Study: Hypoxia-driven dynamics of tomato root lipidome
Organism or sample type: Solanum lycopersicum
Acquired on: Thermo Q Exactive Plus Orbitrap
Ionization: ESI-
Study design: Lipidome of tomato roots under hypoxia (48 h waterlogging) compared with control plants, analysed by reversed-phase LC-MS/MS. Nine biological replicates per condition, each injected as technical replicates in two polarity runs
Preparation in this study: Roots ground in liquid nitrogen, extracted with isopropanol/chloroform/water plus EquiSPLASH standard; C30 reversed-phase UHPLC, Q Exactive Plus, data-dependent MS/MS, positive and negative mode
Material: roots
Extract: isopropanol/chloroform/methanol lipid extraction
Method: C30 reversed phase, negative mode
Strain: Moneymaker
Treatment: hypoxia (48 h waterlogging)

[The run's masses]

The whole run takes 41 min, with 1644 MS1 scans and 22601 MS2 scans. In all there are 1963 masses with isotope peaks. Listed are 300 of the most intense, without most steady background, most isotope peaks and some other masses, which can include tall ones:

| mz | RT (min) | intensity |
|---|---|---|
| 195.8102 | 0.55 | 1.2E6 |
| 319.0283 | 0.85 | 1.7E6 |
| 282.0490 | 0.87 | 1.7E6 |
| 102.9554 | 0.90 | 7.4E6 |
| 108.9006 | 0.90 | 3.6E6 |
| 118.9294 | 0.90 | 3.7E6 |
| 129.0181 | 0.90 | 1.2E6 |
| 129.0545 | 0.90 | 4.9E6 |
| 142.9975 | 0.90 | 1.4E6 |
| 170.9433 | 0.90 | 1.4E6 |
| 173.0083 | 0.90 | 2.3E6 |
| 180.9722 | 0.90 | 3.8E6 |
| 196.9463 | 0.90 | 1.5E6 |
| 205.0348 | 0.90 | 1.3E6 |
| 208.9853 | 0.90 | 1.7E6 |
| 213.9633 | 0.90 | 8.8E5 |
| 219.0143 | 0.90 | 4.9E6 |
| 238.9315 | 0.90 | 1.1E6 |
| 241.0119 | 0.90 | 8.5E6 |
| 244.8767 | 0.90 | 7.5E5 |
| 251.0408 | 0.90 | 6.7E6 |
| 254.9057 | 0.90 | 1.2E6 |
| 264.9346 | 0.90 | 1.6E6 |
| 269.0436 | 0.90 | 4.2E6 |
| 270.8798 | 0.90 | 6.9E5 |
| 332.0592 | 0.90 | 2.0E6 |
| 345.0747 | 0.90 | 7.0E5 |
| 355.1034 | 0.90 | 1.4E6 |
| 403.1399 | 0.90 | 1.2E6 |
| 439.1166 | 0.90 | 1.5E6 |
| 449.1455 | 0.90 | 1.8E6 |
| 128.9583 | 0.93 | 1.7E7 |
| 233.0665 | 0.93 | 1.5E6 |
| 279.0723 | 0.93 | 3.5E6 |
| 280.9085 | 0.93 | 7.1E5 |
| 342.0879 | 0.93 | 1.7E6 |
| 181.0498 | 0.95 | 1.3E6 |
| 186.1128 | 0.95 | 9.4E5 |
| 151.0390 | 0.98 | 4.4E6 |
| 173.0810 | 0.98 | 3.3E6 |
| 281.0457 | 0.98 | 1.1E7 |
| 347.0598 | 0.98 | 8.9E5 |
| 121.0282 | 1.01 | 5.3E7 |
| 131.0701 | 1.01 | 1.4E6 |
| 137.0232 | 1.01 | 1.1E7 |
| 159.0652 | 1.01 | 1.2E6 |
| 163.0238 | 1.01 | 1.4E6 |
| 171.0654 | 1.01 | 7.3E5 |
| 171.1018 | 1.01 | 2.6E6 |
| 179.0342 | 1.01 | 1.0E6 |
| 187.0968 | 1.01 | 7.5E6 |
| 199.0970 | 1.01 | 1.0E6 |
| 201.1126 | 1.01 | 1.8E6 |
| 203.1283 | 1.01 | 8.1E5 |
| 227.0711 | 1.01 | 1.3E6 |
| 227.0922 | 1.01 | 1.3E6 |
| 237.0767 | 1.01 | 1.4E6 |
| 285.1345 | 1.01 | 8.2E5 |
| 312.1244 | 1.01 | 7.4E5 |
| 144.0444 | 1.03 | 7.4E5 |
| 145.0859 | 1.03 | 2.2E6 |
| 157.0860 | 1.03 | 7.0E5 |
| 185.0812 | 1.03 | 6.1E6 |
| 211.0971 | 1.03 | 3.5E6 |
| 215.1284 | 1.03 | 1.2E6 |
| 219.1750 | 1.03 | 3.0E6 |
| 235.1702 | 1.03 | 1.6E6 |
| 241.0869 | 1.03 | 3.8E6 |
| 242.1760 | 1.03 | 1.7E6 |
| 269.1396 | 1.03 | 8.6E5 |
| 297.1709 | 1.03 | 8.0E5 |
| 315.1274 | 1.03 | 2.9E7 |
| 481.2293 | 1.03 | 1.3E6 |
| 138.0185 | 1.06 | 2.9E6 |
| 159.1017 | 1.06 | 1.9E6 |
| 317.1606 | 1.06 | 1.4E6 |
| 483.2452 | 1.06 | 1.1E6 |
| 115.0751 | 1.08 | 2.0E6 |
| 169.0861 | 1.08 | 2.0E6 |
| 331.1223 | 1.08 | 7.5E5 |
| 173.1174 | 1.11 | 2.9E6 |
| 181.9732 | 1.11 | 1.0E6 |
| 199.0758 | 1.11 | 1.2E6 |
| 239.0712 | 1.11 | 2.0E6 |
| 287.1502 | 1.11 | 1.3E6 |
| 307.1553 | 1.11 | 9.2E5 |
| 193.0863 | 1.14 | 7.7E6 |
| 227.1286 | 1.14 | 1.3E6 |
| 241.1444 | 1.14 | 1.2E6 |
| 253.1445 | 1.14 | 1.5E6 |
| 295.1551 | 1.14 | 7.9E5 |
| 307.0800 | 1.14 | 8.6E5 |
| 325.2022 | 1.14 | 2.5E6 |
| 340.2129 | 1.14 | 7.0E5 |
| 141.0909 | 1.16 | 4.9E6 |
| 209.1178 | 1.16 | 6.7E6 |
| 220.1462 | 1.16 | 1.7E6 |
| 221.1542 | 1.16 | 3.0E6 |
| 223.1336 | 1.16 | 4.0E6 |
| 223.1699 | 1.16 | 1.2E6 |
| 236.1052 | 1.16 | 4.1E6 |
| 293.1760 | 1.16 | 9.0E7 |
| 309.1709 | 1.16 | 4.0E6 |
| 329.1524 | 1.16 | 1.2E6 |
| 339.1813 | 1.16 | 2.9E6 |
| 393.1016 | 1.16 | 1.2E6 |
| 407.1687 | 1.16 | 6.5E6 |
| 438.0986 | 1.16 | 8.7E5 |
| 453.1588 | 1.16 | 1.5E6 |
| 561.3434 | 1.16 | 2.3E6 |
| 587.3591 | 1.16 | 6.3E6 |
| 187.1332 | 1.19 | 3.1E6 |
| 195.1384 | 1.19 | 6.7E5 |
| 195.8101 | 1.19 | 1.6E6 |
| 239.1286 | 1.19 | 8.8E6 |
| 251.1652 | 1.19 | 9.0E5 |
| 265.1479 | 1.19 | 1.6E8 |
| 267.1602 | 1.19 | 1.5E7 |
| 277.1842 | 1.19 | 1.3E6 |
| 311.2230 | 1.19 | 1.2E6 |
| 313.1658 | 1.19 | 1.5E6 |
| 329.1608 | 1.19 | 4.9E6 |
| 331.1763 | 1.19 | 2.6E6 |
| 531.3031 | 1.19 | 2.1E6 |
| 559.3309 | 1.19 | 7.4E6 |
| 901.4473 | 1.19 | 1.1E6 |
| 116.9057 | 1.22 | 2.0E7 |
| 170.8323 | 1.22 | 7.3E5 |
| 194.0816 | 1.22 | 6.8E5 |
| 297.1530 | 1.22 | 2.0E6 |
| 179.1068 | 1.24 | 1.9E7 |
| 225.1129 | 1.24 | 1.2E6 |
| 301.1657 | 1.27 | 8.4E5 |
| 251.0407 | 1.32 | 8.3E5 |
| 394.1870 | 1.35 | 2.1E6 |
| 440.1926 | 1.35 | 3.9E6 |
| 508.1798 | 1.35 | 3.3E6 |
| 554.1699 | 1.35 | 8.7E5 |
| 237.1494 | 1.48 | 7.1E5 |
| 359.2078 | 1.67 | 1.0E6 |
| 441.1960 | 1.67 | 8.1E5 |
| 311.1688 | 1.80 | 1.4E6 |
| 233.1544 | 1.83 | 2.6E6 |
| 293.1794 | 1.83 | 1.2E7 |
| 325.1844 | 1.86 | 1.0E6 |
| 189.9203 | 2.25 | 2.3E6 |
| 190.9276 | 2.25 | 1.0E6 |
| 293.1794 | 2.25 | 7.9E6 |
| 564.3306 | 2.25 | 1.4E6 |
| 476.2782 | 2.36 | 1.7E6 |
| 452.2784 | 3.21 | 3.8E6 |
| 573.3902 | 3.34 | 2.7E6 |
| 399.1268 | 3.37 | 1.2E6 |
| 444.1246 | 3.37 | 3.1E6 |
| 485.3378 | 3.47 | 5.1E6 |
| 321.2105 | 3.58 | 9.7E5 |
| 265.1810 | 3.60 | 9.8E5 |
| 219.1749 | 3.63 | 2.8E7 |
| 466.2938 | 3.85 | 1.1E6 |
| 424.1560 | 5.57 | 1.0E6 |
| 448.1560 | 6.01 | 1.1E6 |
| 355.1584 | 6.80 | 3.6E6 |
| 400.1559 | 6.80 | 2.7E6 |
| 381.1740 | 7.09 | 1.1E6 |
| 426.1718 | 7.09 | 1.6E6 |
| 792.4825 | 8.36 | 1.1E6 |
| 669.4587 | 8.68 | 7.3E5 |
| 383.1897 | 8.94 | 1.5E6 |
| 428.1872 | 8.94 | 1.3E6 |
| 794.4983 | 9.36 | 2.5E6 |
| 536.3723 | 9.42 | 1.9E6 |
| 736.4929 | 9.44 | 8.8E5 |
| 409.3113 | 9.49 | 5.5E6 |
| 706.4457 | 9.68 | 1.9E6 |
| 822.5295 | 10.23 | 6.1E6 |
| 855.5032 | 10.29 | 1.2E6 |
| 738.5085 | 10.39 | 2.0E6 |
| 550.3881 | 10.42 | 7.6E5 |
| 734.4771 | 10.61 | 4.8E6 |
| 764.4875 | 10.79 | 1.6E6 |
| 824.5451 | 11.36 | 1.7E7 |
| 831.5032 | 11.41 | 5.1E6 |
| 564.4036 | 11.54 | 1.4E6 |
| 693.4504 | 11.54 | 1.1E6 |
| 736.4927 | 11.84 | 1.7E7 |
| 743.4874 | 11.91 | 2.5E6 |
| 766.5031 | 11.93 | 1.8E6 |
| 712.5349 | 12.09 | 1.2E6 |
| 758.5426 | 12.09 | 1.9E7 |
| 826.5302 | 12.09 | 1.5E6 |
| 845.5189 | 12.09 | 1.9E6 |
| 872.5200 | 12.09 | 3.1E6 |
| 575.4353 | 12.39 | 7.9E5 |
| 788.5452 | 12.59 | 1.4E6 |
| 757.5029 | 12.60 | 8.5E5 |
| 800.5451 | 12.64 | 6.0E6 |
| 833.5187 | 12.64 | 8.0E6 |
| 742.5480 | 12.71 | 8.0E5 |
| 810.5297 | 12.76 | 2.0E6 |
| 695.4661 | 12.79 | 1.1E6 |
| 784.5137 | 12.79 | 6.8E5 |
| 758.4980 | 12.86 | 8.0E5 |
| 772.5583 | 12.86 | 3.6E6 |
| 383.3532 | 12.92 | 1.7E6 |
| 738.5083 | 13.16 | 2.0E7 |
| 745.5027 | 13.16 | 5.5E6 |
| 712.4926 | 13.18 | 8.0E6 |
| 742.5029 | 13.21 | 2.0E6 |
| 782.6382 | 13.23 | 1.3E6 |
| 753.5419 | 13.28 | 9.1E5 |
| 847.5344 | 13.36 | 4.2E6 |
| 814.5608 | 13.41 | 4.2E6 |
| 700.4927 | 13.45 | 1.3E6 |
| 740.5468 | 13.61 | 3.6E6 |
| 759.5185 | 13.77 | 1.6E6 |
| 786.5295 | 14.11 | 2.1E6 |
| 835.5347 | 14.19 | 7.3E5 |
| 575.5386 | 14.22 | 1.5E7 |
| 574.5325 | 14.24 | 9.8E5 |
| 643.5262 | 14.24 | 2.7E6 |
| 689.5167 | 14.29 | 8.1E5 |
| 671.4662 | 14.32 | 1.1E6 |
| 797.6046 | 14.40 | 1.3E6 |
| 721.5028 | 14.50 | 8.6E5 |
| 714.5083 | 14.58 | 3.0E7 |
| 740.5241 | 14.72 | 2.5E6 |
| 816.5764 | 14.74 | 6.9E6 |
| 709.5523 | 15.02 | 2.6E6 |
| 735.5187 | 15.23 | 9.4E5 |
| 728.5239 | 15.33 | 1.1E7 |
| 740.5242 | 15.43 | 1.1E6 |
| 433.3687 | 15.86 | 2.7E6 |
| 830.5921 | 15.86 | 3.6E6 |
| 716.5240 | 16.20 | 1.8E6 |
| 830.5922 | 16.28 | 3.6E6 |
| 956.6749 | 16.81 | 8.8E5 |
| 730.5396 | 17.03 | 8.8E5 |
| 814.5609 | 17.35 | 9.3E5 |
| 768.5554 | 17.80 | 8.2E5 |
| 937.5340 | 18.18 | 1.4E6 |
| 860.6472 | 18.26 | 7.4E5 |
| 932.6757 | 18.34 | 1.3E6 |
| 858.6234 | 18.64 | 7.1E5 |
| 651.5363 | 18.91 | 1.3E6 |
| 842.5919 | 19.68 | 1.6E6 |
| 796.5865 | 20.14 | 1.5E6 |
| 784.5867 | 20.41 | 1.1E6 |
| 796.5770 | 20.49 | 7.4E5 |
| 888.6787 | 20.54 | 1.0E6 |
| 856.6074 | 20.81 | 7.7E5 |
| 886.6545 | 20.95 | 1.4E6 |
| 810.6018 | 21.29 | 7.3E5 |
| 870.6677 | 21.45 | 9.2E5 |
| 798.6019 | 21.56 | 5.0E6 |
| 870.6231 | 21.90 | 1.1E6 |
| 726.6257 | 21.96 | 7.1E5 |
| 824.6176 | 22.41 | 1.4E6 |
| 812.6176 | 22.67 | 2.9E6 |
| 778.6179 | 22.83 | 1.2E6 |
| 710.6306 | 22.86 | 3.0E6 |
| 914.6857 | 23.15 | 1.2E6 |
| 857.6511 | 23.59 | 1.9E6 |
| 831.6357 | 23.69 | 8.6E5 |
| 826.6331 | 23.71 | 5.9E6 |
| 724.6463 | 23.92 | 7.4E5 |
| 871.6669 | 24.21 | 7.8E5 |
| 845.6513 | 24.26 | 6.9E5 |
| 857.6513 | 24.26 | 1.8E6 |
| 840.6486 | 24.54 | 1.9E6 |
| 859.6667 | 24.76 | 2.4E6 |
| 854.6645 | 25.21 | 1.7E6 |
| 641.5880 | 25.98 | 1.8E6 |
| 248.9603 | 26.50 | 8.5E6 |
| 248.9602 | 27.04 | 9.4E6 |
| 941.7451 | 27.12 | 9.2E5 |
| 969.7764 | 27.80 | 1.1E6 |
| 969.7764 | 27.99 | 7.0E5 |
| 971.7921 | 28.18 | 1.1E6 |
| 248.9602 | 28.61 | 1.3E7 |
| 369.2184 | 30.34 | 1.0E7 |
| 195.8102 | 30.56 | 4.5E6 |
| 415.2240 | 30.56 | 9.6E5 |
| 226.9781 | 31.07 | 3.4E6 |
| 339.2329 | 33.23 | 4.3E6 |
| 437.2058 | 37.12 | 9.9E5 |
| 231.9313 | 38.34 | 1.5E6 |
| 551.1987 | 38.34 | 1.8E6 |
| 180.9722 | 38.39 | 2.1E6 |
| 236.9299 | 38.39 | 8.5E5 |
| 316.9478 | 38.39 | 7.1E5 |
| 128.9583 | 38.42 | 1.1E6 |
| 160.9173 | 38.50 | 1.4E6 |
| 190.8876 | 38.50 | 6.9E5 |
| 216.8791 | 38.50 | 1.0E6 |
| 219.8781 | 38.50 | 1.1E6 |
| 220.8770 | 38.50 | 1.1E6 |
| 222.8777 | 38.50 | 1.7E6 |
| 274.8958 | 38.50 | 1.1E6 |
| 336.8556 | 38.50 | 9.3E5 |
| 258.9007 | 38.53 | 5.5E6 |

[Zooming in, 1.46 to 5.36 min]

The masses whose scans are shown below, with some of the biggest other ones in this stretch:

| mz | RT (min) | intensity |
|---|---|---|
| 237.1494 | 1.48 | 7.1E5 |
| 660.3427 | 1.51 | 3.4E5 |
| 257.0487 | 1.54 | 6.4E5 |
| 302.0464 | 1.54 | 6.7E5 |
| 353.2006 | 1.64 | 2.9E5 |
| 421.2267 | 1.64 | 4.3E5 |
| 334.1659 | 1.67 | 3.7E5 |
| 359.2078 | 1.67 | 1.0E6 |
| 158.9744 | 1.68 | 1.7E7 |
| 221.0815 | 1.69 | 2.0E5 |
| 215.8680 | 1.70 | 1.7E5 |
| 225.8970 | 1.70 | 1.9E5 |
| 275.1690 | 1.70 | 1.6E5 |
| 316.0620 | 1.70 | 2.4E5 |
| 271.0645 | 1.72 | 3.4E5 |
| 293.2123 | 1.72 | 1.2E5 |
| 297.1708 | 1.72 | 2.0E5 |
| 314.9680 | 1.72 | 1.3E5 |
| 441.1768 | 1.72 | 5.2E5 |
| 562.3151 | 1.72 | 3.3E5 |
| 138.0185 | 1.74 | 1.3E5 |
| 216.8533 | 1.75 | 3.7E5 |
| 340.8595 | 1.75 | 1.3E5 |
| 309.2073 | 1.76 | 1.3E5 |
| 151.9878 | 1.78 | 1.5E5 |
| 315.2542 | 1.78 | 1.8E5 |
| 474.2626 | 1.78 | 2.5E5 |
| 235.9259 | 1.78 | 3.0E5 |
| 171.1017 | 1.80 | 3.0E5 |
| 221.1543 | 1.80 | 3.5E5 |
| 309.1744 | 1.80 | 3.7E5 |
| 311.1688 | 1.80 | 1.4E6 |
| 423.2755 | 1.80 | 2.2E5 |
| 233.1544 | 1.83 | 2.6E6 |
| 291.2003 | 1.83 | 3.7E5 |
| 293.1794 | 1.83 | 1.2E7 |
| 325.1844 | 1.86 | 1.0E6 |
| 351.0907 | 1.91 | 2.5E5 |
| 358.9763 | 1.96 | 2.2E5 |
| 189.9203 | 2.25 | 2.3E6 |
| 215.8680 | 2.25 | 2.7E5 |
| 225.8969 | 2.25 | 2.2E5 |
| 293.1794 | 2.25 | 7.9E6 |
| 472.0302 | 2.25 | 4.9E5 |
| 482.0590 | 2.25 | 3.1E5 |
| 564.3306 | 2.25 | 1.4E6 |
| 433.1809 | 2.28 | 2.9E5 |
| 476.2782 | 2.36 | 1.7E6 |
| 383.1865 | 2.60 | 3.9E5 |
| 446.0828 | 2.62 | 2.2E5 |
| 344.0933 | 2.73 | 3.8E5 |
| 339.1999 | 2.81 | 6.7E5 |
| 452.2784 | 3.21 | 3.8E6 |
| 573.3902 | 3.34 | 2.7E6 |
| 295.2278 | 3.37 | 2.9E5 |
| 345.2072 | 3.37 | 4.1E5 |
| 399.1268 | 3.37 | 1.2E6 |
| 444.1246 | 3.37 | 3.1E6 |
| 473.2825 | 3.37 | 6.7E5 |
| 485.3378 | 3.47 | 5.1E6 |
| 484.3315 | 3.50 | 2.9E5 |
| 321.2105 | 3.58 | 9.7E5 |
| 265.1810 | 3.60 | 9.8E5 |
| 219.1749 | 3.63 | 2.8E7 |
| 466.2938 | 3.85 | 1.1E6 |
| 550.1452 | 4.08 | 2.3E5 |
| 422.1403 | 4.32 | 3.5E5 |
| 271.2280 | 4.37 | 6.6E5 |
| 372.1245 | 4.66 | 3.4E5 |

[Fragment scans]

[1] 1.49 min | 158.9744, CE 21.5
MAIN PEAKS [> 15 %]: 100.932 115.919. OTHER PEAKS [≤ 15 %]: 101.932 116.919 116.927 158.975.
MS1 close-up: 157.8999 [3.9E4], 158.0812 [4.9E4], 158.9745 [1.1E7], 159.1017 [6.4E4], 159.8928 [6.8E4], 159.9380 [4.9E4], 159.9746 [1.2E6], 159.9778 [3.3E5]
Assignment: Likely inorganic or metal-containing ion. Confidence 0.80.

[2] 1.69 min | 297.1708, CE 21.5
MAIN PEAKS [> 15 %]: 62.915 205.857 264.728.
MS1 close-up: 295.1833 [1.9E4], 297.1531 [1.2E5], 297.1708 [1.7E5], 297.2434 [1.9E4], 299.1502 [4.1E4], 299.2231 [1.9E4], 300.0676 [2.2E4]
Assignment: Best ion formula, uncertain: C16H25O5-.

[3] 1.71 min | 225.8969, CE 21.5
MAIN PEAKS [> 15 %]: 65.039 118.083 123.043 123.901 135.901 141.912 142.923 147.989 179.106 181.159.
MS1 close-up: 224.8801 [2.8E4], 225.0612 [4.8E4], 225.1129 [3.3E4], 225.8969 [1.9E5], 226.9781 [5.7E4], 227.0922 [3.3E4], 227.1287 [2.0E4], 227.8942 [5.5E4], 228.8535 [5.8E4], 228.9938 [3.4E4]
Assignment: Likely inorganic or metal-containing ion. A better scan would help confirm this. Confidence 0.78.

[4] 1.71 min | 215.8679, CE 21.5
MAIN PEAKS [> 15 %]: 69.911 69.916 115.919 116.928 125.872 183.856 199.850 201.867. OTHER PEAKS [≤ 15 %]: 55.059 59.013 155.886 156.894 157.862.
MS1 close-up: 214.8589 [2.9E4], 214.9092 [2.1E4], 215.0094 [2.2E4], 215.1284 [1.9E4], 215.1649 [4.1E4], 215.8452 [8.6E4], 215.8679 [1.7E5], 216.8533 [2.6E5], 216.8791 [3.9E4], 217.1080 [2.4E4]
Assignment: Likely inorganic or metal-containing ion. Confidence 0.65.

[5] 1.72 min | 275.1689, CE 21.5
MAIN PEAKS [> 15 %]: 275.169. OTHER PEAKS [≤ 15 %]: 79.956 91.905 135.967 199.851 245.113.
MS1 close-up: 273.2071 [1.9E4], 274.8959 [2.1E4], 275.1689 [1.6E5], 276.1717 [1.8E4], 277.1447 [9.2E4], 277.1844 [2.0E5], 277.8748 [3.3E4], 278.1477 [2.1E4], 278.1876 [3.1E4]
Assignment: Best ion formula, uncertain: C14H27O3S-. This ion alone may not settle the call.

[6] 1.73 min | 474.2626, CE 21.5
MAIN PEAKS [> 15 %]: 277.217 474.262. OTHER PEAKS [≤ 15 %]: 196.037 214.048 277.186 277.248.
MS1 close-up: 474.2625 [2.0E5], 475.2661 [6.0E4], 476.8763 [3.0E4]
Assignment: Level 3: LPE 18:3 | C23H42NO7P | [M-H]-.
Annotated peaks: 196.037 = C5H11NO5P-; 277.217 = C18H29O2-; 474.262 = C23H41NO7P- precursor

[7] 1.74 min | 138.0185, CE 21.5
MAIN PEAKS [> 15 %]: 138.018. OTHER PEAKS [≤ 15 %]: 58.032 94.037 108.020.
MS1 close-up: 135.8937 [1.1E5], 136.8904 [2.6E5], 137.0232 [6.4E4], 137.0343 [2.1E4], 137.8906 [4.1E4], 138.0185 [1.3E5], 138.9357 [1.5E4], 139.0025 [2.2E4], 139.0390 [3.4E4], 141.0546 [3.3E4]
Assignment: Likely inorganic or metal-containing ion. A better scan would help confirm this. Confidence 0.78.

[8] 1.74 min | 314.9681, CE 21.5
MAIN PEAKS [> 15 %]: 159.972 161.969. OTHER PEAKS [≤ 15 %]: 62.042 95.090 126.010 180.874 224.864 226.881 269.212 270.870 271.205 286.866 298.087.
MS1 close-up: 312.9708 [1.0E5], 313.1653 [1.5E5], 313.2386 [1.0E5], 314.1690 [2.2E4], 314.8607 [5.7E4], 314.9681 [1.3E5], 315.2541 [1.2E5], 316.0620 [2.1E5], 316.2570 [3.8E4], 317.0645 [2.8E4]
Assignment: Likely inorganic or metal-containing ion. Confidence 0.80. The spectrum may be mixed.

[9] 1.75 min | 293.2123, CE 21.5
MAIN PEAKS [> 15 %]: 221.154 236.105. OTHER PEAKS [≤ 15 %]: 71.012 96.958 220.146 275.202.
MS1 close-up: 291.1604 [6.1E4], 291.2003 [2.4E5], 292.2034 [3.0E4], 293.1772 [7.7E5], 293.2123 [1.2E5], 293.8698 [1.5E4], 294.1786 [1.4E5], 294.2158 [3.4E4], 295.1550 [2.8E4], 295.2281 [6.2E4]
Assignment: Ion formula C18H29O3-; adduct and structure open. A better scan would help confirm this. The spectrum may be mixed.

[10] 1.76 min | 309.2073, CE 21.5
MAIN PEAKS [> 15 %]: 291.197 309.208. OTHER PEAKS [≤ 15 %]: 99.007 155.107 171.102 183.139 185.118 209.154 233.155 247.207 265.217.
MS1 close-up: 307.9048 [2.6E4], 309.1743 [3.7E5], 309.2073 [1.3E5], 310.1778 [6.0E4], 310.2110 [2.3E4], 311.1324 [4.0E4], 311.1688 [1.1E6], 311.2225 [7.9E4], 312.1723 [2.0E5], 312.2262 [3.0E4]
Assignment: Likely formula C18H30O4 ([M-H]-, ion C18H29O4-). Confidence 0.91.
Annotated peaks: 155.107 = C9H15O2-; 171.102 = C9H15O3-; 183.139 = C11H19O2-; 185.118 = C10H17O3-; 209.154 = C13H21O2-; 233.155 = C15H21O2-; 247.207 = C17H27O-; 265.217 = C17H29O2-; 291.197 = C18H27O3-; 309.208 = C18H29O4- precursor

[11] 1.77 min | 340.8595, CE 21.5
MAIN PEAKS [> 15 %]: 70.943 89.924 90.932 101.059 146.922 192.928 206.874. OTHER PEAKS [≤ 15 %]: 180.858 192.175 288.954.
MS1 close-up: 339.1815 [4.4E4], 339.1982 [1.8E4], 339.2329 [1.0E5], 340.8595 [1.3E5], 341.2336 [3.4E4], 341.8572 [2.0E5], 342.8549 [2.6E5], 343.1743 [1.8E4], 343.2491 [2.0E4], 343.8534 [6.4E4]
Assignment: Likely inorganic or metal-containing ion. Confidence 0.80.

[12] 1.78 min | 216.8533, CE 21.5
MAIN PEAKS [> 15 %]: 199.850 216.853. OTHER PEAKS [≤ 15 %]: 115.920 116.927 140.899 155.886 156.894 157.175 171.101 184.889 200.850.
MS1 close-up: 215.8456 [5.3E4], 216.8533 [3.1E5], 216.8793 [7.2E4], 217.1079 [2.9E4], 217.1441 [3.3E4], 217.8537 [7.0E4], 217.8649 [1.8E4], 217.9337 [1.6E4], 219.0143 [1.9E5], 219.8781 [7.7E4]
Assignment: Likely inorganic or metal-containing ion. Confidence 0.80.

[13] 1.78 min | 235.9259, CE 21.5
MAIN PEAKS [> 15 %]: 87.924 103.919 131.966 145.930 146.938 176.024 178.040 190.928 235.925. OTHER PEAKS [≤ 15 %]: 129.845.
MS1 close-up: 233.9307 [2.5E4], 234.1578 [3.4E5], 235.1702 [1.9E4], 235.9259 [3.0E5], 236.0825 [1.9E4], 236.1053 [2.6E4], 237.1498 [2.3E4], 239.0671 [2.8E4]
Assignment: Likely inorganic or metal-containing ion. Confidence 0.80.

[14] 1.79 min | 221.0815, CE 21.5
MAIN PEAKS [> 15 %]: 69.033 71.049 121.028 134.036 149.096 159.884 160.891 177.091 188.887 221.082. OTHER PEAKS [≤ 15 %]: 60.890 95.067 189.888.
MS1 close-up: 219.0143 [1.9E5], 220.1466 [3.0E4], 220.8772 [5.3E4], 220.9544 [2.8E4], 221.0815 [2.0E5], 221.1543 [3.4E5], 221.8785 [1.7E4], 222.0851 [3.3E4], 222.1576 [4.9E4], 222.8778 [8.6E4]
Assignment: [M-H]- of C12H14O4; best candidate, uncertain: Monobutyl phthalate, CCCCOC(=O)c1ccccc1C(=O)O. The spectrum may be mixed.

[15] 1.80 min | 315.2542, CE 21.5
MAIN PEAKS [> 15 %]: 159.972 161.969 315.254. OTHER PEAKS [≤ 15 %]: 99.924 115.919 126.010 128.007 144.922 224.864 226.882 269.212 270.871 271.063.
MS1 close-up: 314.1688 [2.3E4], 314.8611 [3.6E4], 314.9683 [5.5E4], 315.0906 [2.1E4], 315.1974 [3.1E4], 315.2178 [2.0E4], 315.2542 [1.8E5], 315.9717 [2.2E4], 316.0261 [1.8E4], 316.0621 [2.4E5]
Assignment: Best ion formula, uncertain: C18H35O4-. A better scan would help confirm this. The spectrum may be mixed.

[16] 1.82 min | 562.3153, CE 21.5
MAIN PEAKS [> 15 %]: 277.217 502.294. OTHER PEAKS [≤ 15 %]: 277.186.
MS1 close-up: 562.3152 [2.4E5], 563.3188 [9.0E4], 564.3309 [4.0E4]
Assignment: Lipid: LPC 18:3 (C26H48NO7P, [M+HCOO]-).
Annotated peaks: 277.217 = C18H29O2-; 502.294 = C25H45NO7P-

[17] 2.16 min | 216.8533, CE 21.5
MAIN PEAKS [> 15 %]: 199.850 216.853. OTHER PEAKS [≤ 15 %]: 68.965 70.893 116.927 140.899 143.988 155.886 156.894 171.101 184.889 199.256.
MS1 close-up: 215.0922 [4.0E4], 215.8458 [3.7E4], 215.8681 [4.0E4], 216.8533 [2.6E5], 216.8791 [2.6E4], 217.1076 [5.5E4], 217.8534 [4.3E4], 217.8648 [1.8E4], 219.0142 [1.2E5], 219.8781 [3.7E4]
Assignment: Likely inorganic or metal-containing ion. Confidence 0.80.

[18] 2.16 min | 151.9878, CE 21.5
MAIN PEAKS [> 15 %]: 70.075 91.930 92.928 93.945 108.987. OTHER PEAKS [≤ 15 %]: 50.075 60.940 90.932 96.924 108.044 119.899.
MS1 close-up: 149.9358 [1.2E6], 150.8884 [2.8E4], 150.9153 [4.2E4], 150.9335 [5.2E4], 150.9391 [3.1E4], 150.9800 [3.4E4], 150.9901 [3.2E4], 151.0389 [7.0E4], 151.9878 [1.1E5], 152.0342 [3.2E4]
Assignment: Likely inorganic or metal-containing ion. A better scan would help confirm this. Confidence 0.78.

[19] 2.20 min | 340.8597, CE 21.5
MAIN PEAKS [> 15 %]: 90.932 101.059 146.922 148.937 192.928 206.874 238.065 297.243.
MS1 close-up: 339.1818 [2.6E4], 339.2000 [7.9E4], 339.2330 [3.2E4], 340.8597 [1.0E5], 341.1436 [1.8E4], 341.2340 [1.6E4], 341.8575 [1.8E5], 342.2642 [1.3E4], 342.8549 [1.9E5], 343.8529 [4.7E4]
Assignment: Likely inorganic or metal-containing ion. Confidence 0.80.

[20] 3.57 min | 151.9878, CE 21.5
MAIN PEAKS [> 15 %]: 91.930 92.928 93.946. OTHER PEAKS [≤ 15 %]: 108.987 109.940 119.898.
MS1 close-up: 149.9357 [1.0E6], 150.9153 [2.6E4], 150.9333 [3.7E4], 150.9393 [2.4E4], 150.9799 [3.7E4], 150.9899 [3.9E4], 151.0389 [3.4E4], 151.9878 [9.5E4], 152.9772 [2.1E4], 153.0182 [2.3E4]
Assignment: Likely inorganic or metal-containing ion. Confidence 0.80.

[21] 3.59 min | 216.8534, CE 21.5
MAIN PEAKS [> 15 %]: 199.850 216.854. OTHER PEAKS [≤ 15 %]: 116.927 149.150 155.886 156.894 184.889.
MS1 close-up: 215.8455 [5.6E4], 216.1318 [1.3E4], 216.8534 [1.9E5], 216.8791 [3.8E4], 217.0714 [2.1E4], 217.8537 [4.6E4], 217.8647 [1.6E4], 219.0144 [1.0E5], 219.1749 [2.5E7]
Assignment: Likely inorganic or metal-containing ion. Confidence 0.80.

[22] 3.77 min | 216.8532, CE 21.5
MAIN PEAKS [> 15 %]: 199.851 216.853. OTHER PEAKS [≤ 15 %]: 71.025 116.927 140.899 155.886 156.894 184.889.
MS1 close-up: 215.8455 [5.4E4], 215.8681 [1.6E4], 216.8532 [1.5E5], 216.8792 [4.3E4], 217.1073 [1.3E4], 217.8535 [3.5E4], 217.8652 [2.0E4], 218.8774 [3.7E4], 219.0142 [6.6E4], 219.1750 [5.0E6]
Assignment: Likely inorganic or metal-containing ion. Confidence 0.80.

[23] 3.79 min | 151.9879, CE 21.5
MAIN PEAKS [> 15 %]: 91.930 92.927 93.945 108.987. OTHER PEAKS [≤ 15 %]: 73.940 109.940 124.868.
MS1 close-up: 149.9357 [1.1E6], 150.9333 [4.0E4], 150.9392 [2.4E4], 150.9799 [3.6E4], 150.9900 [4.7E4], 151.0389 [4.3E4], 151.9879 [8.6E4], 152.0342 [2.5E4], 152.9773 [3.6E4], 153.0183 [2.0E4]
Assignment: Likely inorganic or metal-containing ion. Confidence 0.80.

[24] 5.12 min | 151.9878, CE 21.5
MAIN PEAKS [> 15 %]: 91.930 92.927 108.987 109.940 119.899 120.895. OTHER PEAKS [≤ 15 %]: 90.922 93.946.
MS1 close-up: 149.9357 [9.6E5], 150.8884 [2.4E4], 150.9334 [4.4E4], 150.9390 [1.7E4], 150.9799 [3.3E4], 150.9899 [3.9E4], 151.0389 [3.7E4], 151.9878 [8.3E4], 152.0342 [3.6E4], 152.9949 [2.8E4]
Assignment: Likely inorganic or metal-containing ion. Confidence 0.80.

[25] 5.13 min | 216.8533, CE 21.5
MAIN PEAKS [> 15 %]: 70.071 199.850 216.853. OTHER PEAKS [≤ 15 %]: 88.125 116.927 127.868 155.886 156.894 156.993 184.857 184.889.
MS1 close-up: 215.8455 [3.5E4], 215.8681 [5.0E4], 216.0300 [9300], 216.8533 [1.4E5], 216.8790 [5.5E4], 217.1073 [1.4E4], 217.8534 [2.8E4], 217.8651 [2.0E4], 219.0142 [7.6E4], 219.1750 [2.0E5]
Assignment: Likely inorganic or metal-containing ion. Confidence 0.80.

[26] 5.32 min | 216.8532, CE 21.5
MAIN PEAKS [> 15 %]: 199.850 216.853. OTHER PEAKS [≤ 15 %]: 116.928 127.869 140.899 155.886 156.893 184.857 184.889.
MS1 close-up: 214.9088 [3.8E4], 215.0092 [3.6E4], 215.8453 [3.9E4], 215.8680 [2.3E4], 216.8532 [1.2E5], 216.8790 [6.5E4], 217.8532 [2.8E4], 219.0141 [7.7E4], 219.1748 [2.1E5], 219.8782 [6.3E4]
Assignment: Likely inorganic or metal-containing ion. Confidence 0.80.

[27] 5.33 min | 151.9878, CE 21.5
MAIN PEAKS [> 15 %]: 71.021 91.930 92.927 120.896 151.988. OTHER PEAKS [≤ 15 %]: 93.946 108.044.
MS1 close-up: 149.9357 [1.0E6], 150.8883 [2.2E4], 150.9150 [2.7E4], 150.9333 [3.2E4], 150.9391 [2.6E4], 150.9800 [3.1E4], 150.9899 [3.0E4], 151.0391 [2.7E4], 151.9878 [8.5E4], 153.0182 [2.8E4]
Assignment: Likely inorganic or metal-containing ion. A better scan would help confirm this. Confidence 0.78.

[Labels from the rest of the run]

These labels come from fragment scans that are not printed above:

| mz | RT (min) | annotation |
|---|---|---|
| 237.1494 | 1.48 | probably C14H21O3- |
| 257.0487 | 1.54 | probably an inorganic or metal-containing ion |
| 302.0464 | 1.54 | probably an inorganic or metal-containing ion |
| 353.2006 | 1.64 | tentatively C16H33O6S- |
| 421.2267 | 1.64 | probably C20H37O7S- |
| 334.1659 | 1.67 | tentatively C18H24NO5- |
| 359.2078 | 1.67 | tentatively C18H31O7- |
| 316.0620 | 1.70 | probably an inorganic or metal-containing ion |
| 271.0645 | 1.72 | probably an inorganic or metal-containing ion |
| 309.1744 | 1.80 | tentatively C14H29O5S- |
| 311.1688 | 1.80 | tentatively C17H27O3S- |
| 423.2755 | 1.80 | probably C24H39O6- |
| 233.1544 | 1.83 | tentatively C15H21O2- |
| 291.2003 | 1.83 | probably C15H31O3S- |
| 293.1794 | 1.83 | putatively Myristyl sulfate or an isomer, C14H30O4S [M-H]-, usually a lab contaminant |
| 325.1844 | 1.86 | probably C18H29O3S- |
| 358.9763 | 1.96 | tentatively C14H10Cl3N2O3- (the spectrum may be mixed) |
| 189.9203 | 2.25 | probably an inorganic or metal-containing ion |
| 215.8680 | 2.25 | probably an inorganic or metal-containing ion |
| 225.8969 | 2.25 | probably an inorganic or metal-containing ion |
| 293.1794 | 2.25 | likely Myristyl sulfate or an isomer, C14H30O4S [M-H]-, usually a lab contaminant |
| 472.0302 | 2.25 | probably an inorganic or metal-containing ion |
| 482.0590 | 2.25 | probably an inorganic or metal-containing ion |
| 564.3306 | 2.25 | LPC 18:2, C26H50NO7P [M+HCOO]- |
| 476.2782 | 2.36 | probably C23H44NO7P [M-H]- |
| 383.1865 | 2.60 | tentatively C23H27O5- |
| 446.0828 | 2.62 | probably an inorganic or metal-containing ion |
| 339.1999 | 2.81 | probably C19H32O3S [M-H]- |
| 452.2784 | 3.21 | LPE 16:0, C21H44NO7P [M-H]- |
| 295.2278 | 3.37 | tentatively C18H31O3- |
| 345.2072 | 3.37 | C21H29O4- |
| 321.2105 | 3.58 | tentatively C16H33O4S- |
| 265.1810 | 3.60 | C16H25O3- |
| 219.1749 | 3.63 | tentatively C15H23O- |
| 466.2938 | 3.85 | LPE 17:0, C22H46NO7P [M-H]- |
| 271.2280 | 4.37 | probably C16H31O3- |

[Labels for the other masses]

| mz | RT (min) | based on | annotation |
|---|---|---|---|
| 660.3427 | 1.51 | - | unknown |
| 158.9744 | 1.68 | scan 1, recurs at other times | probably an inorganic or metal-containing ion (perhaps background, or a peak's tail) |
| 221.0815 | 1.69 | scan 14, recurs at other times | tentatively Monobutyl phthalate, C12H14O4 [M-H]- (the spectrum may be mixed), usually a lab contaminant (perhaps background, or a peak's tail) |
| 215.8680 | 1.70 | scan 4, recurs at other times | probably an inorganic or metal-containing ion (perhaps background, or a peak's tail) |
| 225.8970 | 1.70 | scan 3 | probably an inorganic or metal-containing ion |
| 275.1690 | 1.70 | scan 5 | tentatively C14H27O3S- |
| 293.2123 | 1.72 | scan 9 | probably C18H29O3- (the spectrum may be mixed) |
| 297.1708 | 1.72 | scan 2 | tentatively C16H25O5- |
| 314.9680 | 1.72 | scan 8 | probably an inorganic or metal-containing ion |
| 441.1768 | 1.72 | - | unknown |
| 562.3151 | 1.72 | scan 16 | LPC 18:3, C26H48NO7P [M+HCOO]- |
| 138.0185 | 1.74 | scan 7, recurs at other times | probably an inorganic or metal-containing ion (perhaps background, or a peak's tail) |
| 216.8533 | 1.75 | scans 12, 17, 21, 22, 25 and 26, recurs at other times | probably an inorganic or metal-containing ion (perhaps background, or a peak's tail) |
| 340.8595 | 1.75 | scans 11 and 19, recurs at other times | probably an inorganic or metal-containing ion (perhaps background, or a peak's tail) |
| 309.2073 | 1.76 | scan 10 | probably C18H30O4 [M-H]- |
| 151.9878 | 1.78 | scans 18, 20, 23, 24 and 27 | probably an inorganic or metal-containing ion |
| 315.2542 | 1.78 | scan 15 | tentatively C18H35O4- (the spectrum may be mixed) |
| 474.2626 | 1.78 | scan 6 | LPE 18:3, C23H42NO7P [M-H]- |
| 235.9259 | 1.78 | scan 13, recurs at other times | probably an inorganic or metal-containing ion (perhaps background, or a peak's tail) |
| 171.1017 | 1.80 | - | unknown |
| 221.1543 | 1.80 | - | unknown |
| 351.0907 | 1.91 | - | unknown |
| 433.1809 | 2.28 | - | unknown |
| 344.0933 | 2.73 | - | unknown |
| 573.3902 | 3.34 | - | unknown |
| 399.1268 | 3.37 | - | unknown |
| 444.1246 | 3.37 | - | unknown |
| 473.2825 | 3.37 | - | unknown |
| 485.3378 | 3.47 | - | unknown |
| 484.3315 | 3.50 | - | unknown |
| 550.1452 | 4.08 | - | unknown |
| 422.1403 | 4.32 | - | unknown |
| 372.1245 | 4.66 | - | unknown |